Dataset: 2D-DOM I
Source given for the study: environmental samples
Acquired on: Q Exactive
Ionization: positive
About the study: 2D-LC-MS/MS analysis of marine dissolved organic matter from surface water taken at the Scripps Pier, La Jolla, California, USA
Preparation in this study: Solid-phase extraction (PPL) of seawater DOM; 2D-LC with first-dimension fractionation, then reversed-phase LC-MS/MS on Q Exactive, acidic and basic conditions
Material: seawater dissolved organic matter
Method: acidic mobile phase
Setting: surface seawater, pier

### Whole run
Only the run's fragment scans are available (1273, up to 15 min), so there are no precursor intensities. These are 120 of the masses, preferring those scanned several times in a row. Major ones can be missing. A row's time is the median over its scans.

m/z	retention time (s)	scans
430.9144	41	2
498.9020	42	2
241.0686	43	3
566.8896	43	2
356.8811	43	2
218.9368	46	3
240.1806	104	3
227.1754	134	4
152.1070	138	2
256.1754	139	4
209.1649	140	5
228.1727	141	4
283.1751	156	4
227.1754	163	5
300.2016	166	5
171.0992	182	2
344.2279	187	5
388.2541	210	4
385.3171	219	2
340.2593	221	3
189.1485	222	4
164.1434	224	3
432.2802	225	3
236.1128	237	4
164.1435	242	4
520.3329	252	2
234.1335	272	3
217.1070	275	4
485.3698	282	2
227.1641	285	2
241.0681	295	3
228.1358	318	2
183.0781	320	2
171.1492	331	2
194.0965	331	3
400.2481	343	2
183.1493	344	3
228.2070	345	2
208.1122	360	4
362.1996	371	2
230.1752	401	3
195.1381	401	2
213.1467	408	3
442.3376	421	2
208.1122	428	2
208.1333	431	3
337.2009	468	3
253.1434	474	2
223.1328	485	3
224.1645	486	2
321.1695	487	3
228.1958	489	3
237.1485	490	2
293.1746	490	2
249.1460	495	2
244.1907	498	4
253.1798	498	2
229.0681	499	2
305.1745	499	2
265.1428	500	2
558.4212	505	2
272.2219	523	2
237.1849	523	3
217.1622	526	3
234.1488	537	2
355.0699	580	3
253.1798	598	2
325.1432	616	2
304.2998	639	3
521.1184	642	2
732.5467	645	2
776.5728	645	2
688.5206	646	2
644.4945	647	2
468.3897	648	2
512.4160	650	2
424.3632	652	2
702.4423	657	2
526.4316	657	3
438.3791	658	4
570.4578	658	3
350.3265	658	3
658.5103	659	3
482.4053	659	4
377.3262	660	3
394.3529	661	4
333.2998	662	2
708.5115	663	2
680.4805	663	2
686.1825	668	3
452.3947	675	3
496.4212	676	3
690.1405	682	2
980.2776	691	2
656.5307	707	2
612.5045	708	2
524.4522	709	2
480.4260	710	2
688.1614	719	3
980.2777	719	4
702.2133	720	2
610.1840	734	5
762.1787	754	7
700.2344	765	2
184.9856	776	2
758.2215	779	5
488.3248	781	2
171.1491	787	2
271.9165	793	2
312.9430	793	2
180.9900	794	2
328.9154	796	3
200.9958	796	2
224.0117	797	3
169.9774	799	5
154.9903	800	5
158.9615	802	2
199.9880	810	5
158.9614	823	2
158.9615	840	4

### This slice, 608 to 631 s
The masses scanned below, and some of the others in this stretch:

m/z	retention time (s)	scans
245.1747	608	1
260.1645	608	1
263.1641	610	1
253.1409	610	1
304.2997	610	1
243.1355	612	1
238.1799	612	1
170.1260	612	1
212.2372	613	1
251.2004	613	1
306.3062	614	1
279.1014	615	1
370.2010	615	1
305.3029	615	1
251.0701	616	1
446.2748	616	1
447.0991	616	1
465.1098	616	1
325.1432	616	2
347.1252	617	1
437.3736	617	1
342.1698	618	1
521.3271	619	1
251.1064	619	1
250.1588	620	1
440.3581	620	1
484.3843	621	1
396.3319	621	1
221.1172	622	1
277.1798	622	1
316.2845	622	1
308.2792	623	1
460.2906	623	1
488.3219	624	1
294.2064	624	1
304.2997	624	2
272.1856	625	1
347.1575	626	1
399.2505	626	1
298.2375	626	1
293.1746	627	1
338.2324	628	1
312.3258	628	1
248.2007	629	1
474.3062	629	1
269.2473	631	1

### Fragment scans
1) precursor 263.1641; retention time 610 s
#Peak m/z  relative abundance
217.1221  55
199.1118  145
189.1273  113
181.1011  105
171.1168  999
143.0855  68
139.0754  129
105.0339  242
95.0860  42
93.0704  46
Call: Ion formula C16H23O3+; adduct and structure open. Estimated probability 1.00.
Peak formulas, by exact mass: m/z 217.1221 C14H17O2+ (loss of C2H6O) | m/z 199.1118 C14H15O+ | m/z 189.1273 C13H17O+ (loss of C3H6O2) | m/z 181.1011 C14H13+ | m/z 171.1168 C13H15+ (loss of C3H8O3) | m/z 143.0855 C11H11+ | m/z 139.0754 C8H11O2+ | m/z 105.0339 C7H5O+ | m/z 95.0860 C7H11+ | m/z 93.0704 C7H9+

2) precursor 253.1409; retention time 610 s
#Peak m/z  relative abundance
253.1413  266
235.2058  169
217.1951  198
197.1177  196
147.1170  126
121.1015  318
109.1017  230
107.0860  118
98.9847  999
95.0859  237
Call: Likely formula C12H22O4 ([M+Na]+, ion C12H22NaO4+). This ion alone may not settle the call. Estimated probability 0.80.
Peak formulas, by exact mass: m/z 253.1413 precursor | m/z 197.1177 C11H17O3+ | m/z 147.1170 C11H15+ | m/z 121.1015 C9H13+ | m/z 109.1017 C8H13+ | m/z 107.0860 C8H11+ | m/z 95.0859 C7H11+

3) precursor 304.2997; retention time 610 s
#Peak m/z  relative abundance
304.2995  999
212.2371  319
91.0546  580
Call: Benzododecinium, CCCCCCCCCCCC[N+](C)(C)Cc1ccccc1 or a close isomer (C21H38N, [M]+). Estimated probability 0.97. Class: Benzene and substituted derivatives.
Peak formulas, by exact mass: m/z 304.2995 precursor | m/z 212.2371 C14H30N+ (loss of C7H8) | m/z 91.0546 C7H7+

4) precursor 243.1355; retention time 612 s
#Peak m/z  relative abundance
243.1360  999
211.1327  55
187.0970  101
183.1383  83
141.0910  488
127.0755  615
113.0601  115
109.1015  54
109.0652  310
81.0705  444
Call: Ion formula C14H20NaO2+; adduct and structure open. This ion alone may not settle the call. Estimated probability 0.98.
Peak formulas, by exact mass: m/z 243.1360 precursor | m/z 183.1383 C11H19O2+ (loss of C3HNa) | m/z 141.0910 C8H13O2+ | m/z 127.0755 C7H11O2+ | m/z 113.0601 C6H9O2+ | m/z 109.1015 C8H13+ | m/z 109.0652 C7H9O+ | m/z 81.0705 C6H9+

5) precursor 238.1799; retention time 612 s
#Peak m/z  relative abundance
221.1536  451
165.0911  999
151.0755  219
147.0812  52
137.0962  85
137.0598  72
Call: Ion formula C14H24NO2+; adduct and structure open. Estimated probability 1.00.
Peak formulas, by exact mass: m/z 221.1536 C14H21O2+ (loss of NH3) | m/z 165.0911 C10H13O2+ (loss of C4H11N) | m/z 151.0755 C9H11O2+ (loss of C5H13N) | m/z 137.0962 C9H13O+ | m/z 137.0598 C8H9O2+

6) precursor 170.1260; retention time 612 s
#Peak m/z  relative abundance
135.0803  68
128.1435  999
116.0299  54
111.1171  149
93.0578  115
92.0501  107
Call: Not annotated.

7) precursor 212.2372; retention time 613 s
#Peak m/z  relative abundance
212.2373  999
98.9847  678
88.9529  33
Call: Ion formula probably C14H30N+. May be an in-source fragment.

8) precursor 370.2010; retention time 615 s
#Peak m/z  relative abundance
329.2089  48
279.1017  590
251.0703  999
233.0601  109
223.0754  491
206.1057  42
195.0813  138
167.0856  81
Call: Ion formula probably C22H28NO4+. Much of the strong signal is not assigned to this ion.

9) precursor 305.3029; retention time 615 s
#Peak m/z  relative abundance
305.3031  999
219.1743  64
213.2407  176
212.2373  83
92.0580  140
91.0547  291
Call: Ion formula C21H38N+; adduct and structure open. The selected precursor is its M+1 isotope peak.

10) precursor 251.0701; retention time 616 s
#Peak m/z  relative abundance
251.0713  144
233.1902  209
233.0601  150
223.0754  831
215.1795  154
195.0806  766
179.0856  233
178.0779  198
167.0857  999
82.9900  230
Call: Likely formula C16H10O3 ([M+H]+, ion C16H11O3+). Estimated probability 0.93.
Possible structures for C16H10O3 [M+H]+ (probability): 2-oxo-3-phenylchromene-4-carbaldehyde, O=Cc1c(-c2ccccc2)c(=O)oc2ccccc12 (0.17) | 2,3-Diphenylmaleic anhydride, O=C1OC(=O)C(c2ccccc2)=C1c1ccccc1 (0.09) | 1-oxo-4-phenylisochromene-3-carbaldehyde, O=Cc1oc(=O)c2ccccc2c1-c1ccccc1 (0.05) | O=Cc1ccccc1-c1cc2ccccc2oc1=O (in silico) (0.03) | other (0.66)
Peak formulas, by exact mass: m/z 251.0713 precursor | m/z 233.0601 C16H9O2+ (loss of H2O) | m/z 223.0754 C15H11O2+ (loss of CO) | m/z 195.0806 C14H11O+ (loss of C2O2) | m/z 179.0856 C14H11+ (loss of C2O3) | m/z 178.0779 C14H10+• | m/z 167.0857 C13H11+ (loss of C3O3)

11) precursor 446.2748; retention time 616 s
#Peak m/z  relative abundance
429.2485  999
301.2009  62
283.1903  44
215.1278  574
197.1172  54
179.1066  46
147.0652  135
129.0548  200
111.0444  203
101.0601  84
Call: Ion formula C22H40NO8+; adduct and structure open. Estimated probability 1.00.
Peak formulas, by exact mass: m/z 429.2485 C22H37O8+ (loss of NH3) | m/z 301.2009 C16H29O5+ | m/z 283.1903 C16H27O4+ | m/z 215.1278 C11H19O4+ | m/z 197.1172 C11H17O3+ | m/z 179.1066 C11H15O2+ | m/z 147.0652 C6H11O4+ | m/z 129.0548 C6H9O3+ | m/z 111.0444 C6H7O2+ | m/z 101.0601 C5H9O2+

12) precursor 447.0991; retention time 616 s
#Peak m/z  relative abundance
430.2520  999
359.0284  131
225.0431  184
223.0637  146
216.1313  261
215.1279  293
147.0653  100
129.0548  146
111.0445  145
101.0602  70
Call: Likely siloxane background ion. This scan alone may not settle the call. Estimated probability 0.93.

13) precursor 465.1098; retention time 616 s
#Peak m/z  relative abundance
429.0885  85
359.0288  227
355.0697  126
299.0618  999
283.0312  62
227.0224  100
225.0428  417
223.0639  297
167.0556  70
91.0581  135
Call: Likely siloxane background ion. Estimated probability 0.95.

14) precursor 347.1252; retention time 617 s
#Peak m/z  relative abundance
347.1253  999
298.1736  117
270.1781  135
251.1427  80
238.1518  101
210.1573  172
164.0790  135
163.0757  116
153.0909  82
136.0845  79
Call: Ion formula C20H20NaO4+; adduct and structure open. This ion alone may not settle the call.

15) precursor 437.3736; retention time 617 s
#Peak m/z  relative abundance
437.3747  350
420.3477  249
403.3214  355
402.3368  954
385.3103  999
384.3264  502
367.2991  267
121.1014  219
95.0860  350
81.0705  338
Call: Ion formula C26H49N2O3+; adduct and structure open. This scan alone may not settle the call. Estimated probability 0.92.
Peak formulas, by exact mass: m/z 437.3747 precursor | m/z 420.3477 C26H46NO3+ (loss of NH3) | m/z 402.3368 C26H44NO2+ (loss of H2O + NH3) | m/z 384.3264 C26H42NO+ (loss of 2 H2O + NH3) | m/z 121.1014 C9H13+ | m/z 95.0860 C7H11+ | m/z 81.0705 C6H9+

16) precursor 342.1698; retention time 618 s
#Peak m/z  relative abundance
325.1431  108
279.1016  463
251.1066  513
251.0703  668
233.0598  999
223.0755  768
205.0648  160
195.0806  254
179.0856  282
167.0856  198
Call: Likely formula C20H20O4 ([M+NH4]+, ion C20H24NO4+). Estimated probability 0.99.
Possible structures for C20H20O4 [M+NH4]+ (probability): diethyl (E)-2,3-diphenylbut-2-enedioate, CCOC(=O)C(=C(C(=O)OCC)c1ccccc1)c1ccccc1 (0.50) | diethyl 9,10-dihydrophenanthrene-4,5-dicarboxylate, CCOC(=O)c1cccc2c1-c1c(cccc1C(=O)OCC)CC2 (0.03) | other (0.47)
Peak formulas, by exact mass: m/z 279.1016 C18H15O3+ | m/z 251.1066 C17H15O2+ (loss of C3H9NO2) | m/z 223.0755 C15H11O2+ | m/z 195.0806 C14H11O+ | m/z 179.0856 C14H11+ | m/z 167.0856 C13H11+

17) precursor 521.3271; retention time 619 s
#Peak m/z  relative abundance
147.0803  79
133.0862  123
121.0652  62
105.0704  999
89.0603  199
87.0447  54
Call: By mass alone: 147.0803 C10H11O+, 133.0862 C6H13O3+, 121.0652 C8H9O+, 105.0704 C8H9+, 89.0603 C4H9O2+, 87.0447 C4H7O2+. Commonly read as 89.0603 (polyethylene glycol unit), though other structures fit.

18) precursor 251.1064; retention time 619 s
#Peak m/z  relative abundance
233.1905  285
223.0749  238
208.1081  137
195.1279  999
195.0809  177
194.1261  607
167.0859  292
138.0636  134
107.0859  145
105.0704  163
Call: Ion formula C17H15O2+; adduct and structure open. This scan alone may not settle the call.

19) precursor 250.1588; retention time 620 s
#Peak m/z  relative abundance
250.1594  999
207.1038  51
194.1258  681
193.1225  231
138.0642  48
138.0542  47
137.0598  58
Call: Ion formula probably C18H20N+. This scan alone may not settle the call.

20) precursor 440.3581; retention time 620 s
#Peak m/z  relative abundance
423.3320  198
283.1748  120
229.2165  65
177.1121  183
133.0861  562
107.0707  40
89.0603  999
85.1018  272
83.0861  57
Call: Likely formula C22H46O7 ([M+NH4]+, ion C22H50NO7+). Estimated probability 0.99. Class: Organooxygen compounds.
Possible structures for C22H46O7 [M+NH4]+ (probability): CCCCCCCCCCOCCOCCOCCOCCOCCOCCO (0.45) | CC(C)CCCCCCCOCCOCCOCCOCCOCCOCCO (0.06) | other (0.49)
Peak formulas, by exact mass: m/z 423.3320 C22H47O7+ (loss of NH3) | m/z 229.2165 C14H29O2+ | m/z 177.1121 C8H17O4+ | m/z 133.0861 C6H13O3+ | m/z 107.0707 C4H11O3+ | m/z 89.0603 C4H9O2+ | m/z 85.1018 C6H13+ | m/z 83.0861 C6H11+

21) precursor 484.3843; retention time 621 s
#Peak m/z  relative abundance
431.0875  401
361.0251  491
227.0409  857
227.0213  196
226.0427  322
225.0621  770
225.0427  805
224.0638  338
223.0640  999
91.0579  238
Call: Ion formula C24H54NO8+; adduct and structure open. This scan alone may not settle the call.

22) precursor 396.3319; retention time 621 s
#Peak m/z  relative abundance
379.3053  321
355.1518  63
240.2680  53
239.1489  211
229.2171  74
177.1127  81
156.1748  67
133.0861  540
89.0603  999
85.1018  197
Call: Likely formula C20H42O6 ([M+NH4]+, ion C20H46NO6+). Estimated probability 0.95. Class: Organooxygen compounds.
Possible structures for C20H42O6 [M+NH4]+ (probability): 2-[2-[2-[2-(2-decoxyethoxy)ethoxy]ethoxy]ethoxy]ethanol, CCCCCCCCCCOCCOCCOCCOCCOCCO (0.52) | CCCCC(C)CCCCOCCOCCOCCOCCOCCO (0.06) | CCCCCCC(C)CCOCCOCCOCCOCCOCCO (0.05) | CC(C)CCCCCCCOCCOCCOCCOCCOCCO (0.04) | CCCCCC(C)CCCOCCOCCOCCOCCOCCO (0.04) | other (0.29)
Peak formulas, by exact mass: m/z 379.3053 C20H43O6+ (loss of NH3) | m/z 239.1489 C10H23O6+ | m/z 177.1127 C8H17O4+ | m/z 156.1748 C10H22N+ | m/z 133.0861 C6H13O3+ | m/z 89.0603 C4H9O2+ | m/z 85.1018 C6H13+

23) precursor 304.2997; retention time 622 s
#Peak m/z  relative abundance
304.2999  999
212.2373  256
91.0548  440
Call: Benzododecinium, CCCCCCCCCCCC[N+](C)(C)Cc1ccccc1 or a close isomer (C21H38N, [M]+). Estimated probability 0.97. Class: Benzene and substituted derivatives.
Peak formulas, by exact mass: m/z 304.2999 precursor | m/z 212.2373 C14H30N+ (loss of C7H8) | m/z 91.0548 C7H7+

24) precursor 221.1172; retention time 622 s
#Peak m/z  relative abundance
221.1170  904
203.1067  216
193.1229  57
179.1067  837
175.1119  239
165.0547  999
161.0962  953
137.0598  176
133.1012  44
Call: Ion formula C13H17O3+; adduct and structure open. Estimated probability 1.00.
Peak formulas, by exact mass: m/z 221.1170 precursor | m/z 203.1067 C13H15O2+ (loss of H2O) | m/z 193.1229 C12H17O2+ (loss of CO) | m/z 179.1067 C11H15O2+ (loss of C2H2O) | m/z 175.1119 C12H15O+ (loss of CH2O2) | m/z 165.0547 C9H9O3+ (loss of C4H8) | m/z 161.0962 C11H13O+ (loss of C2H4O2) | m/z 137.0598 C8H9O2+ (loss of C5H8O) | m/z 133.1012 C10H13+ (loss of C3H4O3)

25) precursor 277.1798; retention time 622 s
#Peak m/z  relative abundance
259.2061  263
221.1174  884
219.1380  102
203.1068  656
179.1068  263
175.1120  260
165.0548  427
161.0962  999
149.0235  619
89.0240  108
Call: Ion formula C17H25O3+; adduct and structure open. Estimated probability 1.00.
Peak formulas, by exact mass: m/z 221.1174 C13H17O3+ (loss of C4H8) | m/z 219.1380 C14H19O2+ (loss of C3H6O) | m/z 203.1068 C13H15O2+ (loss of C4H10O) | m/z 179.1068 C11H15O2+ (loss of C6H10O) | m/z 175.1120 C12H15O+ | m/z 165.0548 C9H9O3+ | m/z 161.0962 C11H13O+ | m/z 149.0235 C8H5O3+ | m/z 89.0240 C3H5O3+

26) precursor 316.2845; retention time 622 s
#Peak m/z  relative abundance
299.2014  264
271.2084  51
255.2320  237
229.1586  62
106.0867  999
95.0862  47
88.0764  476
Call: [M+H]+ of C18H37NO3; probably N,N-bis(2-hydroxyethyl)tetradecanamide, CCCCCCCCCCCCCC(=O)N(CCO)CCO or a near isomer. Estimated probability 0.71. Class: Fatty Acyls.
Peak formulas, by exact mass: m/z 255.2320 C16H31O2+ (loss of C2H7NO) | m/z 106.0867 C4H12NO2+ | m/z 95.0862 C7H11+ | m/z 88.0764 C4H10NO+

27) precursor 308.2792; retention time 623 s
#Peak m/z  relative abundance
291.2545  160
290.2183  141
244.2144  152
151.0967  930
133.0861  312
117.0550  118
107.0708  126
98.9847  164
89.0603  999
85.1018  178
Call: Tentatively 2-[2-(2-decoxyethoxy)ethoxy]ethanol, CCCCCCCCCCOCCOCCOCCO or a related isomer (C16H34O4, [M+NH4]+). Estimated probability 0.53. Class: Organooxygen compounds.
Peak formulas, by exact mass: m/z 291.2545 C16H35O4+ (loss of NH3) | m/z 151.0967 C6H15O4+ | m/z 117.0550 C5H9O3+ | m/z 107.0708 C4H11O3+ | m/z 85.1018 C6H13+

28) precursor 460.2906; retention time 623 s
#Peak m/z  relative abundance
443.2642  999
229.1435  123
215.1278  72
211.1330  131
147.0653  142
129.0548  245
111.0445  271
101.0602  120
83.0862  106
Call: Likely formula C23H38O8 ([M+NH4]+, ion C23H42NO8+). Estimated probability 0.92.
Possible structures for C23H38O8 [M+NH4]+ (probability): CC1(C)COC(=O)CCCCC(=O)OCCCCCCOC(=O)CCCCC(=O)OC1 (0.26) | CC1(C)CCOC(=O)CCCCC(=O)OCC(C)(C)COC(=O)CCCCC(=O)OC1 (in silico) (0.12) | other (0.62)
Peak formulas, by exact mass: m/z 443.2642 C23H39O8+ (loss of NH3) | m/z 229.1435 C12H21O4+ | m/z 215.1278 C11H19O4+ | m/z 211.1330 C12H19O3+ | m/z 147.0653 C6H11O4+ | m/z 129.0548 C6H9O3+ | m/z 111.0445 C6H7O2+ | m/z 101.0602 C5H9O2+ | m/z 83.0862 C6H11+

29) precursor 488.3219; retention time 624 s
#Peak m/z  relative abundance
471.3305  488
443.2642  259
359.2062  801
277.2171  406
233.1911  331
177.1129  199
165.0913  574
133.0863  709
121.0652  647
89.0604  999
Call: Neutral losses: C2H7N to 443.2642. By mass alone: 133.0863 C6H13O3+, 121.0652 C8H9O+, 89.0604 C4H9O2+. Commonly read as 133.0863 (polyethylene glycol unit), 89.0604 (polyethylene glycol unit), though other structures fit.

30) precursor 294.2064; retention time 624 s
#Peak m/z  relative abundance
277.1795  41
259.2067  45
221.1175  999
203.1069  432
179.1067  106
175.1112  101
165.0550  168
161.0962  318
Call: Ion formula C17H28NO3+; adduct and structure open. Estimated probability 1.00.
Peak formulas, by exact mass: m/z 221.1175 C13H17O3+ (loss of C4H11N) | m/z 179.1067 C11H15O2+ | m/z 175.1112 C12H15O+ | m/z 165.0550 C9H9O3+ | m/z 161.0962 C11H13O+

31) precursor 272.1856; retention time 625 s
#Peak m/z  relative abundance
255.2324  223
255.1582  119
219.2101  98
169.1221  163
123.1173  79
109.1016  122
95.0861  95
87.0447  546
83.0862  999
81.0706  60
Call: Likely formula C14H22O4 ([M+NH4]+, ion C14H26NO4+). Estimated probability 0.85.
Possible structures for C14H22O4 [M+NH4]+ (probability): 6-(2-methylprop-2-enoyloxy)hexyl 2-methylprop-2-enoate, C=C(C)C(=O)OCCCCCCOC(=O)C(=C)C (0.25) | 6-but-2-enoyloxyhexyl but-2-enoate, CC=CC(=O)OCCCCCCOC(=O)C=CC (0.04) | other (0.71)
Peak formulas, by exact mass: m/z 169.1221 C10H17O2+ | m/z 123.1173 C9H15+ | m/z 109.1016 C8H13+ | m/z 95.0861 C7H11+ | m/z 87.0447 C4H7O2+ | m/z 83.0862 C6H11+ | m/z 81.0706 C6H9+

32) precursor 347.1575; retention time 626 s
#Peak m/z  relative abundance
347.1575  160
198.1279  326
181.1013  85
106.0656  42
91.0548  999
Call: Likely formula C22H22N2S ([M+H]+, ion C22H23N2S+). Estimated probability 0.99. Class: Benzene and substituted derivatives.
Possible structures for C22H22N2S [M+H]+ (probability): 1,1,3-tribenzylthiourea, S=C(NCc1ccccc1)N(Cc1ccccc1)Cc1ccccc1 (0.26) | other (0.74)
Peak formulas, by exact mass: m/z 347.1575 precursor | m/z 198.1279 C14H16N+ | m/z 181.1013 C14H13+ | m/z 106.0656 C7H8N+ | m/z 91.0548 C7H7+

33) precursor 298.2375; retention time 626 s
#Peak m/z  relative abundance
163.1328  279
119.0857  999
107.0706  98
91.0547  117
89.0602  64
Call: Likely formula C17H28O3 ([M+NH4]+, ion C17H32NO3+). Estimated probability 0.94. Class: Benzene and substituted derivatives.
Possible structures for C17H28O3 [M+NH4]+ (probability): CCCCOCCOCCOC(C)(C)c1ccccc1 (in silico) (0.14) | other (0.86)
Peak formulas, by exact mass: m/z 163.1328 C8H19O3+ | m/z 119.0857 C9H11+ | m/z 107.0706 C4H11O3+ | m/z 91.0547 C7H7+

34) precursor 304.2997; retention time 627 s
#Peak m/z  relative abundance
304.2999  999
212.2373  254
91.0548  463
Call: Benzododecinium, CCCCCCCCCCCC[N+](C)(C)Cc1ccccc1 or a close isomer (C21H38N, [M]+). Estimated probability 0.97. Class: Benzene and substituted derivatives.
Peak formulas, by exact mass: m/z 304.2999 precursor | m/z 212.2373 C14H30N+ (loss of C7H8) | m/z 91.0548 C7H7+

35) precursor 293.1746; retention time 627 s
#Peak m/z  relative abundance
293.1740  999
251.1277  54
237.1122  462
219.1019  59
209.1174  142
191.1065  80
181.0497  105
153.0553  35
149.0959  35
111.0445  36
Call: Ion formula C17H25O4+; adduct and structure open. Estimated probability 0.99.
Peak formulas, by exact mass: m/z 293.1740 precursor | m/z 251.1277 C14H19O4+ (loss of C3H6) | m/z 237.1122 C13H17O4+ (loss of C4H8) | m/z 219.1019 C13H15O3+ (loss of C4H10O) | m/z 209.1174 C12H17O3+ (loss of C5H8O) | m/z 191.1065 C12H15O2+ | m/z 181.0497 C9H9O4+ | m/z 153.0553 C8H9O3+ | m/z 149.0959 C10H13O+ | m/z 111.0445 C6H7O2+

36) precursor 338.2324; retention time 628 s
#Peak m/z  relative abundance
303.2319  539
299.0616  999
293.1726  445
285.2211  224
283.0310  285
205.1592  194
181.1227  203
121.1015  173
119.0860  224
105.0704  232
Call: Ion formula probably C19H32NO4+. This ion alone may not settle the call.

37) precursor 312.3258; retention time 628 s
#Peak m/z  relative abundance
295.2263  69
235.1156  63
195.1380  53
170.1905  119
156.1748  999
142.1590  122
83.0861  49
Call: Ion formula C20H42NO+; adduct and structure open. Estimated probability 0.99.
Peak formulas, by exact mass: m/z 170.1905 C11H24N+ | m/z 156.1748 C10H22N+ | m/z 142.1590 C9H20N+ | m/z 83.0861 C6H11+

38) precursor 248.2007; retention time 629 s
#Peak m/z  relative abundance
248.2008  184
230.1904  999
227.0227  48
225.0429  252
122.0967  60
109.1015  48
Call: Likely formula C16H25NO ([M+H]+, ion C16H26NO+). Estimated probability 0.98.
Peak formulas, by exact mass: m/z 248.2008 precursor | m/z 230.1904 C16H24N+ (loss of H2O) | m/z 122.0967 C8H12N+ | m/z 109.1015 C8H13+

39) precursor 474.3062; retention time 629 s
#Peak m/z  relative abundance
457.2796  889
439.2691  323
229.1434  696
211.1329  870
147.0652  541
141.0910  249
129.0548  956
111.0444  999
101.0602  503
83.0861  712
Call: Ion formula C24H44NO8+; adduct and structure open. Estimated probability 0.97.
Peak formulas, by exact mass: m/z 457.2796 C24H41O8+ (loss of NH3) | m/z 439.2691 C24H39O7+ (loss of H2O + NH3) | m/z 229.1434 C12H21O4+ | m/z 211.1329 C12H19O3+ | m/z 147.0652 C6H11O4+ | m/z 141.0910 C8H13O2+ | m/z 129.0548 C6H9O3+ | m/z 111.0444 C6H7O2+ | m/z 101.0602 C5H9O2+ | m/z 83.0861 C6H11+

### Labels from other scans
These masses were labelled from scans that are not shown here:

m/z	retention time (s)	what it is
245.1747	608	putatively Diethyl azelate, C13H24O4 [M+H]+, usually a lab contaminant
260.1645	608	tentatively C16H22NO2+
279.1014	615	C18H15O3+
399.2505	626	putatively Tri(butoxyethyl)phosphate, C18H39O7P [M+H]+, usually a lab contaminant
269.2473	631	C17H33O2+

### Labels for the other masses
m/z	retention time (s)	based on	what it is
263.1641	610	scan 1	C16H23O3+
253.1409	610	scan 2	probably C12H22O4 [M+Na]+
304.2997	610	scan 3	Benzododecinium or an isomer, C21H38N [M]+, usually a lab contaminant
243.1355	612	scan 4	probably C14H20NaO2+
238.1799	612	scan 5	C14H24NO2+
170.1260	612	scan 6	unlabelled
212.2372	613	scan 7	tentatively C14H30N+
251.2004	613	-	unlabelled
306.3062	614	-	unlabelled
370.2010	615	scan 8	tentatively C22H28NO4+ (the spectrum may be mixed)
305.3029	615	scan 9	perhaps an isotope peak of C21H38N+
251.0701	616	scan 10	probably C16H10O3 [M+H]+
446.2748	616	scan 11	C22H40NO8+
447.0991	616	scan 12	probably a siloxane background ion
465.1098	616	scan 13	probably a siloxane background ion
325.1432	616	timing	probably [M+H]+ of the molecule that gives 342.1698 (C20H20O4)
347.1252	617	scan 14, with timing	probably [M+Na]+ of the molecule that gives 342.1698 (C20H20O4)
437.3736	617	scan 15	probably C26H49N2O3+
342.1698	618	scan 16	probably C20H20O4 [M+NH4]+
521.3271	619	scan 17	unlabelled
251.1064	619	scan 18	probably C17H15O2+
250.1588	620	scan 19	tentatively C18H20N+
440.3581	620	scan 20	probably C22H46O7 [M+NH4]+
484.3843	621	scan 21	probably C24H54NO8+
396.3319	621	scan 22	probably C20H42O6 [M+NH4]+
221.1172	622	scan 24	C13H17O3+
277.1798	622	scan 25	C17H25O3+
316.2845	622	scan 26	likely N,N-bis(2-hydroxyethyl)tetradecanamide or an isomer, C18H37NO3 [M+H]+, usually a lab contaminant
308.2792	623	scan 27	tentatively 2-[2-(2-decoxyethoxy)ethoxy]ethanol or an isomer, C16H34O4 [M+NH4]+, usually a lab contaminant
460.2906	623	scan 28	probably C23H38O8 [M+NH4]+
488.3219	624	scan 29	unlabelled
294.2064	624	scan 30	C17H28NO3+
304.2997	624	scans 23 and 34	Benzododecinium or an isomer, C21H38N [M]+, usually a lab contaminant
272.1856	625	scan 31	probably C14H22O4 [M+NH4]+
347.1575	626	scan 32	probably C22H22N2S [M+H]+
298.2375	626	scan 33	probably C17H28O3 [M+NH4]+
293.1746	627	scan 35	C17H25O4+
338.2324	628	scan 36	tentatively C19H32NO4+
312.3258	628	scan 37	C20H42NO+
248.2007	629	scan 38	probably C16H25NO [M+H]+
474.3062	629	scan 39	C24H44NO8+

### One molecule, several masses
- At 618 s, 3 masses probably come from one molecule, C20H20O4: 342.1698 [M+NH4]+, 325.1432 [M+H]+ and 347.1252 [M+Na]+.